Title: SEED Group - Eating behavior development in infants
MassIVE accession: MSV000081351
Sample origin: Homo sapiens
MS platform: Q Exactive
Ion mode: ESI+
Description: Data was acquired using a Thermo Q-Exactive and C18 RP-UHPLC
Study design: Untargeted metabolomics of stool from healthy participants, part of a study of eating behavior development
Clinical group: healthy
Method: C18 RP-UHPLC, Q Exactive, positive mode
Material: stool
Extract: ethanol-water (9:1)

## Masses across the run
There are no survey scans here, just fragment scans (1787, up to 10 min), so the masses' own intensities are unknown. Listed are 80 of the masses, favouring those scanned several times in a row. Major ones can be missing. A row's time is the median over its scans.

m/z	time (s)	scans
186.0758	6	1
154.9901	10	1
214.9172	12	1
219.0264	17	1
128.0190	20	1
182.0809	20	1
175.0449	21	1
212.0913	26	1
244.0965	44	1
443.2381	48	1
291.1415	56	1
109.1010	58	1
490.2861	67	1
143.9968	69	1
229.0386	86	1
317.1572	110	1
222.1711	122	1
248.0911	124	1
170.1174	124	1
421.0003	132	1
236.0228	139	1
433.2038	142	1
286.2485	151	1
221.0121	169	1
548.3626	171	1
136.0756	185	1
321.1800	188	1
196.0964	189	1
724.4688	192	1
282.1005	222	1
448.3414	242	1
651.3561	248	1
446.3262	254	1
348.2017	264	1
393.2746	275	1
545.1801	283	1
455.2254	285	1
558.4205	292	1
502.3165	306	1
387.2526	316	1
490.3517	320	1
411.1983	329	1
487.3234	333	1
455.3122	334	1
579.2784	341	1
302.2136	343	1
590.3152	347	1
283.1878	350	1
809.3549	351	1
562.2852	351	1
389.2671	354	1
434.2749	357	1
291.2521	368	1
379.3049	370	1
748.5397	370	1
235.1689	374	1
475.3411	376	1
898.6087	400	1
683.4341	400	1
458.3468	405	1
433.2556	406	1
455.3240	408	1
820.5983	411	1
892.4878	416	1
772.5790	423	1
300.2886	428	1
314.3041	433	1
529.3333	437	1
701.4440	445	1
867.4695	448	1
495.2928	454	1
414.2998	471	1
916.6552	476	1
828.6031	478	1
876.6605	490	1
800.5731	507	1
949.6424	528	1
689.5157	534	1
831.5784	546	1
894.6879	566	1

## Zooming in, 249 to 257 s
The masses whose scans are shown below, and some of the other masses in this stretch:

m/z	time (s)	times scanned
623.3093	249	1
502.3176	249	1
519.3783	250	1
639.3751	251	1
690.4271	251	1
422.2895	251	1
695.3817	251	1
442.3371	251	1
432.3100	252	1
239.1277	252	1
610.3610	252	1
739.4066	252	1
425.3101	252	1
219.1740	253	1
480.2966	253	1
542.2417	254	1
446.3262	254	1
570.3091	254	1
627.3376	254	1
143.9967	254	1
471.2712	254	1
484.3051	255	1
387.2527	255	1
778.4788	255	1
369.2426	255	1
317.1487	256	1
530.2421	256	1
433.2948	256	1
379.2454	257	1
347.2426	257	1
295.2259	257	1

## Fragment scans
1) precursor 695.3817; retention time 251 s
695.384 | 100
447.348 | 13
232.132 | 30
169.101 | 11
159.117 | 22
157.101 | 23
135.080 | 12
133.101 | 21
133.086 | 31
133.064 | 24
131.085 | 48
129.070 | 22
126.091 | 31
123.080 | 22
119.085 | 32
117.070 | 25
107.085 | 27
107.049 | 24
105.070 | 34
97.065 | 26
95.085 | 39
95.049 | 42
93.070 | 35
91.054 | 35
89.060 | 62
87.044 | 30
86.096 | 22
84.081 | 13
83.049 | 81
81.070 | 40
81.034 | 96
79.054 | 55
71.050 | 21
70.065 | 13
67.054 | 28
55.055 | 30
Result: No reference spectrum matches. Formula: undetermined. By mass alone: 169.101 C13H13+, 159.117 C12H15+, 157.101 C12H13+, 135.080 C9H11O+, 131.085 C10H11+, 129.070 C10H9+, 119.085 C9H11+, 117.070 C9H9+, 107.085 C8H11+, 105.070 C8H9+, 95.085 C7H11+, 93.070 C7H9+, 91.054 C7H7+, 89.060 C4H9O2+, 87.044 C4H7O2+, 86.096 C5H12N+, 84.081 C5H10N+, 83.049 C5H7O+, 81.070 C6H9+, 81.034 C5H5O+, 79.054 C6H7+, 71.050 C4H7O+, 70.065 C4H8N+, 67.054 C5H7+, 55.055 C4H7+.

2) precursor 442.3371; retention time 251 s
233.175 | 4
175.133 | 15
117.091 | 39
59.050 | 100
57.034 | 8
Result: [M+NH4]+ of C21H44O8, probably PPG (7), CC(O)COC(C)COC(C)COC(C)COC(C)COC(C)COC(C)CO. Likely class: Organooxygen compounds.
Chance of each structure for C21H44O8 [M+NH4]+: PPG (7), CC(O)COC(C)COC(C)COC(C)COC(C)COC(C)COC(C)CO, p=86% | CC(O)COCC(C)OCC(C)OCC(C)OCC(C)OCC(C)OCC(C)O, p=3% | not listed, p=11%
Annotated peaks: 233.175: C12H25O4+ | 175.133: C9H19O3+ | 117.091: C6H13O2+ | 59.050: C3H7O+ | 57.034: C3H5O+

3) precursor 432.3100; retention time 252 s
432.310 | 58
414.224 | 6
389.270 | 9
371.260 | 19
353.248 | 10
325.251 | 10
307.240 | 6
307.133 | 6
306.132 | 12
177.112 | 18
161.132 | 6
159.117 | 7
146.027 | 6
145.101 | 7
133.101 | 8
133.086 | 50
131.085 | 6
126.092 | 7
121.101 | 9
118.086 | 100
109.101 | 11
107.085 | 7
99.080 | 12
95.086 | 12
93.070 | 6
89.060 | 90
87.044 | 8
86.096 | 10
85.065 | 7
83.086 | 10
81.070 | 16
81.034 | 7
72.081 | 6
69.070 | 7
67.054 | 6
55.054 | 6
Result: Ion formula C26H42NO4+; adduct and structure open.
Annotated peaks: 432.310: C26H42NO4+ (precursor) | 389.270: C24H37O4+ | 371.260: C24H35O3+ | 353.248: C24H33O2+ | 325.251: C23H33O+ | 307.240: C23H31+ | 161.132: C12H17+ | 159.117: C12H15+ | 145.101: C11H13+ | 131.085: C10H11+ | 126.092: C7H12NO+ | 121.101: C9H13+ | 118.086: C5H12NO2+ | 109.101: C8H13+ | 107.085: C8H11+ | 99.080: C6H11O+ | 95.086: C7H11+ | 93.070: C7H9+ | 87.044: C4H7O2+ | 86.096: C5H12N+ | 85.065: C5H9O+ | 83.086: C6H11+ | 81.070: C6H9+ | 81.034: C5H5O+ | 72.081: C4H10N+ | 69.070: C5H9+ | 67.054: C5H7+ | 55.054: C4H7+

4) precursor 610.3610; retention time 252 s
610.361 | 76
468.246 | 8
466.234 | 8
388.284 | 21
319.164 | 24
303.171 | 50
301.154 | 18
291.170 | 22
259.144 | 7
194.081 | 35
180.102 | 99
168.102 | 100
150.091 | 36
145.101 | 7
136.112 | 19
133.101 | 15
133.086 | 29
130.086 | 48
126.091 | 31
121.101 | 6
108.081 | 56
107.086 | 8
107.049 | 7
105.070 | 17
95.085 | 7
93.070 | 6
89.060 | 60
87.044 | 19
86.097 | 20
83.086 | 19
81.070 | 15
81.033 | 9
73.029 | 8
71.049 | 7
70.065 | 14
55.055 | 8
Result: Tentative composition C33H48N5O6+. A better scan would help confirm this.
Annotated peaks: 610.361: C33H48N5O6+ (precursor) | 466.234: C26H32N3O5+ | 388.284: C24H38NO3+ | 319.164: C17H23N2O4+ | 303.171: C17H23N2O3+ | 301.154: C17H21N2O3+ | 291.170: C16H23N2O3+ | 259.144: C15H19N2O2+ | 194.081: C10H12NO3+ | 180.102: C10H14NO2+ | 168.102: C9H14NO2+ | 150.091: C9H12NO+ | 145.101: C11H13+ | 136.112: C9H14N+ | 130.086: C6H12NO2+ | 126.091: C7H12NO+ | 121.101: C9H13+ | 108.081: C7H10N+ | 107.086: C8H11+ | 107.049: C7H7O+ | 105.070: C8H9+ | 95.085: C7H11+ | 93.070: C7H9+ | 87.044: C4H7O2+ | 86.097: C5H12N+ | 83.086: C6H11+ | 81.070: C6H9+ | 81.033: C5H5O+ | 73.029: C3H5O2+ | 71.049: C4H7O+ | 70.065: C4H8N+ | 55.055: C4H7+

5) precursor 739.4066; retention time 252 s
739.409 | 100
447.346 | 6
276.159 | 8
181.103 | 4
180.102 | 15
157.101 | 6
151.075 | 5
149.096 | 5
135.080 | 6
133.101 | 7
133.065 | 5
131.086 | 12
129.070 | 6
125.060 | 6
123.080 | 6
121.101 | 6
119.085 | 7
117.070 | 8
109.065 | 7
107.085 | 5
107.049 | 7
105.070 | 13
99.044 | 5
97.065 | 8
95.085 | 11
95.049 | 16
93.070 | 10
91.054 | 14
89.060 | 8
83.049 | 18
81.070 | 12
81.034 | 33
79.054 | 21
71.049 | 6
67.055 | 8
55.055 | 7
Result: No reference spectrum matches. Formula: undetermined. By mass alone: 157.101 C12H13+, 131.086 C10H11+, 129.070 C10H9+, 125.060 C7H9O2+, 123.080 C8H11O+, 121.101 C9H13+, 119.085 C9H11+, 117.070 C9H9+, 107.085 C8H11+, 105.070 C8H9+, 97.065 C6H9O+, 95.085 C7H11+, 95.049 C6H7O+, 93.070 C7H9+, 91.054 C7H7+, 89.060 C4H9O2+, 83.049 C5H7O+, 81.070 C6H9+, 81.034 C5H5O+, 79.054 C6H7+, 71.049 C4H7O+, 67.055 C5H7+, 55.055 C4H7+.

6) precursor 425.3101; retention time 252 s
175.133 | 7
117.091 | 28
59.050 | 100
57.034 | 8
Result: Elutes with scan 2, and the two masses fit one molecule, C21H44O8, as [M+NH4]+ there and [M+H]+ here. PPG (7), C21H44O8, [M+H]+, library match (level 2). SMILES CC(O)COC(C)COC(C)COC(C)COC(C)COC(C)COC(C)CO Isomers are not excluded.
Annotated peaks: 175.133: C9H19O3+ | 117.091: C6H13O2+ | 59.050: C3H7O+ | 57.034: C3H5O+

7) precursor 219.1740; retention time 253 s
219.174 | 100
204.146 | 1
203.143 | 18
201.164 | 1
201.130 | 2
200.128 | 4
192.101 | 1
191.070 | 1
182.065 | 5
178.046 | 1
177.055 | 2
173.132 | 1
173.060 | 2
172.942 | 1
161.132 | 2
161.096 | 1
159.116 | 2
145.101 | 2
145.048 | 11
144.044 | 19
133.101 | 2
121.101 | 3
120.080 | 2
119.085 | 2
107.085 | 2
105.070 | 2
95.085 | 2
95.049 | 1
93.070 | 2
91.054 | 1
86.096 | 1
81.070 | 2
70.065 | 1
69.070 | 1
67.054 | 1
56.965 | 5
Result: Ion formula C15H23O+; adduct and structure open.

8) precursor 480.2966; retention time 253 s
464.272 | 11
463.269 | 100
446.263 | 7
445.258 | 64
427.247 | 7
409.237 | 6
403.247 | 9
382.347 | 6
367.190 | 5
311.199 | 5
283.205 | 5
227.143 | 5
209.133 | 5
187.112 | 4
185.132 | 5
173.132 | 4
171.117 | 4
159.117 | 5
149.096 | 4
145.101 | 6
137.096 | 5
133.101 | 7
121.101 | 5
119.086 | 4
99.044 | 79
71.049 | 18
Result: Likely formula C26H38O7 ([M+NH4]+, ion C26H42NO7+).
Annotated peaks: 463.269: C26H39O7+ | 445.258: C26H37O6+ | 427.247: C26H35O5+ | 409.237: C26H33O4+ | 403.247: C24H35O5+ | 367.190: C23H27O4+ | 283.205: C20H27O+ | 227.143: C16H19O+ | 209.133: C16H17+ | 187.112: C13H15O+ | 185.132: C14H17+ | 173.132: C13H17+ | 171.117: C13H15+ | 159.117: C12H15+ | 149.096: C10H13O+ | 145.101: C11H13+ | 137.096: C9H13O+ | 121.101: C9H13+ | 119.086: C9H11+ | 99.044: C5H7O2+ | 71.049: C4H7O+

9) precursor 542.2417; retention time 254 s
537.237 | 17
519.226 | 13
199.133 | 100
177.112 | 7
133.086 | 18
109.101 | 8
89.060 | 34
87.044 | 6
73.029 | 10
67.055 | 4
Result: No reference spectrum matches. Tentative formulas, best first: C26H40NO9S+, score 0.40; C22H40NO14+, score 0.19. By mass alone: 109.101 C8H13+, 89.060 C4H9O2+, 87.044 C4H7O2+, 73.029 C3H5O2+.

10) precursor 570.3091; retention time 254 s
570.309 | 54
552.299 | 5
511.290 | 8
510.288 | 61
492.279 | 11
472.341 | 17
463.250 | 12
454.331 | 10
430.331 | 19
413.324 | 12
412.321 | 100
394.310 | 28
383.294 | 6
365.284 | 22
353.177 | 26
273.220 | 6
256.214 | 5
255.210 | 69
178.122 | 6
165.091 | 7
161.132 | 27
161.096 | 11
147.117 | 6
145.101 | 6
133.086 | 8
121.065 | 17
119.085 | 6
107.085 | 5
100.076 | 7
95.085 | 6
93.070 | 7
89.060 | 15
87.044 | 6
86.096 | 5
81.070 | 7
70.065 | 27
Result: Likely formula C29H47NO8S ([M+H]+, ion C29H48NO8S+).
Annotated peaks: 570.309: C29H48NO8S+ (precursor) | 552.299: C29H46NO7S+ | 510.288: C27H44NO6S+ | 492.279: C27H42NO5S+ | 472.341: C29H46NO4+ | 463.250: C26H39O5S+ | 430.331: C27H44NO3+ | 412.321: C27H42NO2+ | 394.310: C27H40NO+ | 383.294: C26H39O2+ | 365.284: C26H37O+ | 353.177: C19H29O4S+ | 273.220: C19H29O+ | 255.210: C19H27+ | 178.122: C11H16NO+ | 165.091: C10H13O2+ | 161.132: C12H17+ | 161.096: C11H13O+ | 147.117: C11H15+ | 145.101: C11H13+ | 121.065: C8H9O+ | 119.085: C9H11+ | 107.085: C8H11+ | 100.076: C5H10NO+ | 95.085: C7H11+ | 93.070: C7H9+ | 87.044: C4H7O2+ | 86.096: C5H12N+ | 81.070: C6H9+ | 70.065: C4H8N+

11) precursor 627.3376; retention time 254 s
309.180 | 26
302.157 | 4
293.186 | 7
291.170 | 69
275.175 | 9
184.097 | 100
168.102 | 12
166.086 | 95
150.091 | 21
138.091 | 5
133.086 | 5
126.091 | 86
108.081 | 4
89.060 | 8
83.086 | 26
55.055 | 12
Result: Tentative composition C33H47N4O8+.
Annotated peaks: 309.180: C16H25N2O4+ | 302.157: C9H24N3O8+ | 293.186: C16H25N2O3+ | 291.170: C16H23N2O3+ | 275.175: C16H23N2O2+ | 184.097: C9H14NO3+ | 168.102: C9H14NO2+ | 166.086: C9H12NO2+ | 150.091: C9H12NO+ | 138.091: C8H12NO+ | 126.091: C7H12NO+ | 108.081: C7H10N+ | 83.086: C6H11+ | 55.055: C4H7+

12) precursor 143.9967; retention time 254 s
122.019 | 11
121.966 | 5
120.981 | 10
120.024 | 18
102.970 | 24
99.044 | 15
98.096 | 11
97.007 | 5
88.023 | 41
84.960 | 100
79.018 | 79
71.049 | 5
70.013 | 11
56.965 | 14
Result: Reads as inorganic or metal-containing ion. A better scan would help confirm this.

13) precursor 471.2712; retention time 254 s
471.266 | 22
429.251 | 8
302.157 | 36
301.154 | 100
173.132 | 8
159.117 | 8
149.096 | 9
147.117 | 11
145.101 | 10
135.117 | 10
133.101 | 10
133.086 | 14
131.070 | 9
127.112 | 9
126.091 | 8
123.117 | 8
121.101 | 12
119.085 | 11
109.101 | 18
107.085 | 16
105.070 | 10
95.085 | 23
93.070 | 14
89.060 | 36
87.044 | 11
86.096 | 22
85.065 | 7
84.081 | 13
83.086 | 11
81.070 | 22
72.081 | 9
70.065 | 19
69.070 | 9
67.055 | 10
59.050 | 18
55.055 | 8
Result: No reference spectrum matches. Formula: undetermined. By mass alone: 173.132 C13H17+, 159.117 C12H15+, 149.096 C10H13O+, 147.117 C11H15+, 145.101 C11H13+, 135.117 C10H15+, 131.070 C6H11O3+, 126.091 C7H12NO+, 123.117 C9H15+, 121.101 C9H13+, 119.085 C9H11+, 109.101 C8H13+, 107.085 C8H11+, 105.070 C8H9+, 95.085 C7H11+, 93.070 C7H9+, 89.060 C4H9O2+, 87.044 C4H7O2+, 86.096 C5H12N+, 85.065 C5H9O+, 84.081 C5H10N+, 83.086 C6H11+, 81.070 C6H9+, 72.081 C4H10N+, 70.065 C4H8N+, 69.070 C5H9+, 67.055 C5H7+, 59.050 C3H7O+, 55.055 C4H7+.

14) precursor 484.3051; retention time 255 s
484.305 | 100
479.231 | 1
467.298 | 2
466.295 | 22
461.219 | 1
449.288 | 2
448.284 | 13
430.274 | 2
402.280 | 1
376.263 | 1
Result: Ion formula C29H42NO5+; adduct and structure open.
Annotated peaks: 484.305: C29H42NO5+ (precursor) | 466.295: C29H40NO4+ | 448.284: C29H38NO3+ | 430.274: C29H36NO2+ | 402.280: C28H36NO+ | 376.263: C26H34NO+

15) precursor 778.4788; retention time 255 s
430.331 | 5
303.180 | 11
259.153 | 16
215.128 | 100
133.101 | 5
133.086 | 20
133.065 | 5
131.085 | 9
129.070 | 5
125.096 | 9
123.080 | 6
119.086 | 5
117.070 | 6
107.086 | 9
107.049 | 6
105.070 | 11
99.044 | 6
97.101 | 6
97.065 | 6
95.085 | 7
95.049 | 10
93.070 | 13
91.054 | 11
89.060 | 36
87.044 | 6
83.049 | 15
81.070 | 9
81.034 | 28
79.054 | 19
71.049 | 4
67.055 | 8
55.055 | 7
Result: Likely formula C35H68O17 ([M+NH4]+, ion C35H72NO17+).
Chance of each structure for C35H68O17 [M+NH4]+: O=C(O)CCCCCCCC(=O)OCCOCCOCCOCCOCCOCCOCCOCCOCCOCCOCCOCCOCCO (in silico), p=22% | not listed, p=78%
Annotated peaks: 303.180: C15H27O6+ | 259.153: C13H23O5+ | 215.128: C11H19O4+ | 133.065: C9H9O+ | 131.085: C10H11+ | 129.070: C10H9+ | 125.096: C8H13O+ | 123.080: C8H11O+ | 119.086: C9H11+ | 117.070: C9H9+ | 107.086: C8H11+ | 107.049: C7H7O+ | 105.070: C8H9+ | 99.044: C5H7O2+ | 97.101: C7H13+ | 97.065: C6H9O+ | 95.085: C7H11+ | 95.049: C6H7O+ | 93.070: C7H9+ | 91.054: C7H7+ | 89.060: C4H9O2+ | 87.044: C4H7O2+ | 83.049: C5H7O+ | 81.070: C6H9+ | 81.034: C5H5O+ | 79.054: C6H7+ | 71.049: C4H7O+ | 67.055: C5H7+ | 55.055: C4H7+

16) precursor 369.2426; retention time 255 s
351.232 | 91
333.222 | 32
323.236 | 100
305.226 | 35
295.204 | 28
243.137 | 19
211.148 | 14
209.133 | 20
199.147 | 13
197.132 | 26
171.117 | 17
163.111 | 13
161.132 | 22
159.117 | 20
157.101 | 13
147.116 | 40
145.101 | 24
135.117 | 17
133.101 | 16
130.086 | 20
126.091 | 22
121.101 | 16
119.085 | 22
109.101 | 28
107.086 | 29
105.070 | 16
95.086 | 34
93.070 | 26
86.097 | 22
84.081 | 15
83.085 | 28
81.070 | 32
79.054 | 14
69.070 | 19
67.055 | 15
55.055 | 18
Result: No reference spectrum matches. Formula: undetermined. Mass differences fit H2O to 351.232, 2 H2O to 333.222, CH2O2 to 323.236, CH2O2 + H2O to 305.226. By mass alone: 171.117 C13H15+, 161.132 C12H17+, 159.117 C12H15+, 157.101 C12H13+, 147.116 C11H15+, 145.101 C11H13+, 135.117 C10H15+, 126.091 C7H12NO+, 121.101 C9H13+, 119.085 C9H11+, 109.101 C8H13+, 107.086 C8H11+, 105.070 C8H9+, 95.086 C7H11+, 93.070 C7H9+, 86.097 C5H12N+, 84.081 C5H10N+, 83.085 C6H11+, 81.070 C6H9+, 79.054 C6H7+, 69.070 C5H9+, 67.055 C5H7+, 55.055 C4H7+.

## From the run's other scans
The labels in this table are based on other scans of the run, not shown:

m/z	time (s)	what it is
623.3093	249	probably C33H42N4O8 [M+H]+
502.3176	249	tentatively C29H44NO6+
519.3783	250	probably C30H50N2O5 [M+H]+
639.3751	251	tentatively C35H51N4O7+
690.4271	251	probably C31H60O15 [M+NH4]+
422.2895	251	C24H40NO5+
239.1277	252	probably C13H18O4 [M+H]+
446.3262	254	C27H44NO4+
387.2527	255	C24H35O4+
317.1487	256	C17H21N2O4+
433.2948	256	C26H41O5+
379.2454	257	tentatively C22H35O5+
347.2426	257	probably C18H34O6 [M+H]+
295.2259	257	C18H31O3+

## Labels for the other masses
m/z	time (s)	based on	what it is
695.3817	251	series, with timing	probably [M+Na]+ of the molecule that gives 690.4271 (C31H60O15)
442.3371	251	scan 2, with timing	probably [M+NH4]+ of the molecule that gives 425.3101 (putatively PPG (7)), usually a lab contaminant
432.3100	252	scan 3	C26H42NO4+
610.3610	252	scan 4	tentatively C33H48N5O6+
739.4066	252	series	likely an ethoxylated polymer, one of a series 44.026 Da apart in neutral mass
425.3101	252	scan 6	putatively PPG (7), C21H44O8 [M+H]+, usually a lab contaminant
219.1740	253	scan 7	probably C15H23O+
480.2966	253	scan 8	probably C26H38O7 [M+NH4]+
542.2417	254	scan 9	unlabelled
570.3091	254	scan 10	probably C29H47NO8S [M+H]+
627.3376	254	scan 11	tentatively C33H47N4O8+
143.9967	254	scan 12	probably an inorganic or metal-containing ion
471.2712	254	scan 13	unlabelled
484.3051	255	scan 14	C29H42NO5+
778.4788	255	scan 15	probably C35H68O17 [M+NH4]+
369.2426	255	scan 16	unlabelled
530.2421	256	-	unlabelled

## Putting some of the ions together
- At 251 s, 2 masses probably come from one molecule, C31H60O15: 690.4271 [M+NH4]+ and 695.3817 [M+Na]+.
- At 252 s, 2 masses probably come from one molecule, putatively PPG (7) (C21H44O8), usually a lab contaminant: 425.3101 [M+H]+ and 442.3371 [M+NH4]+.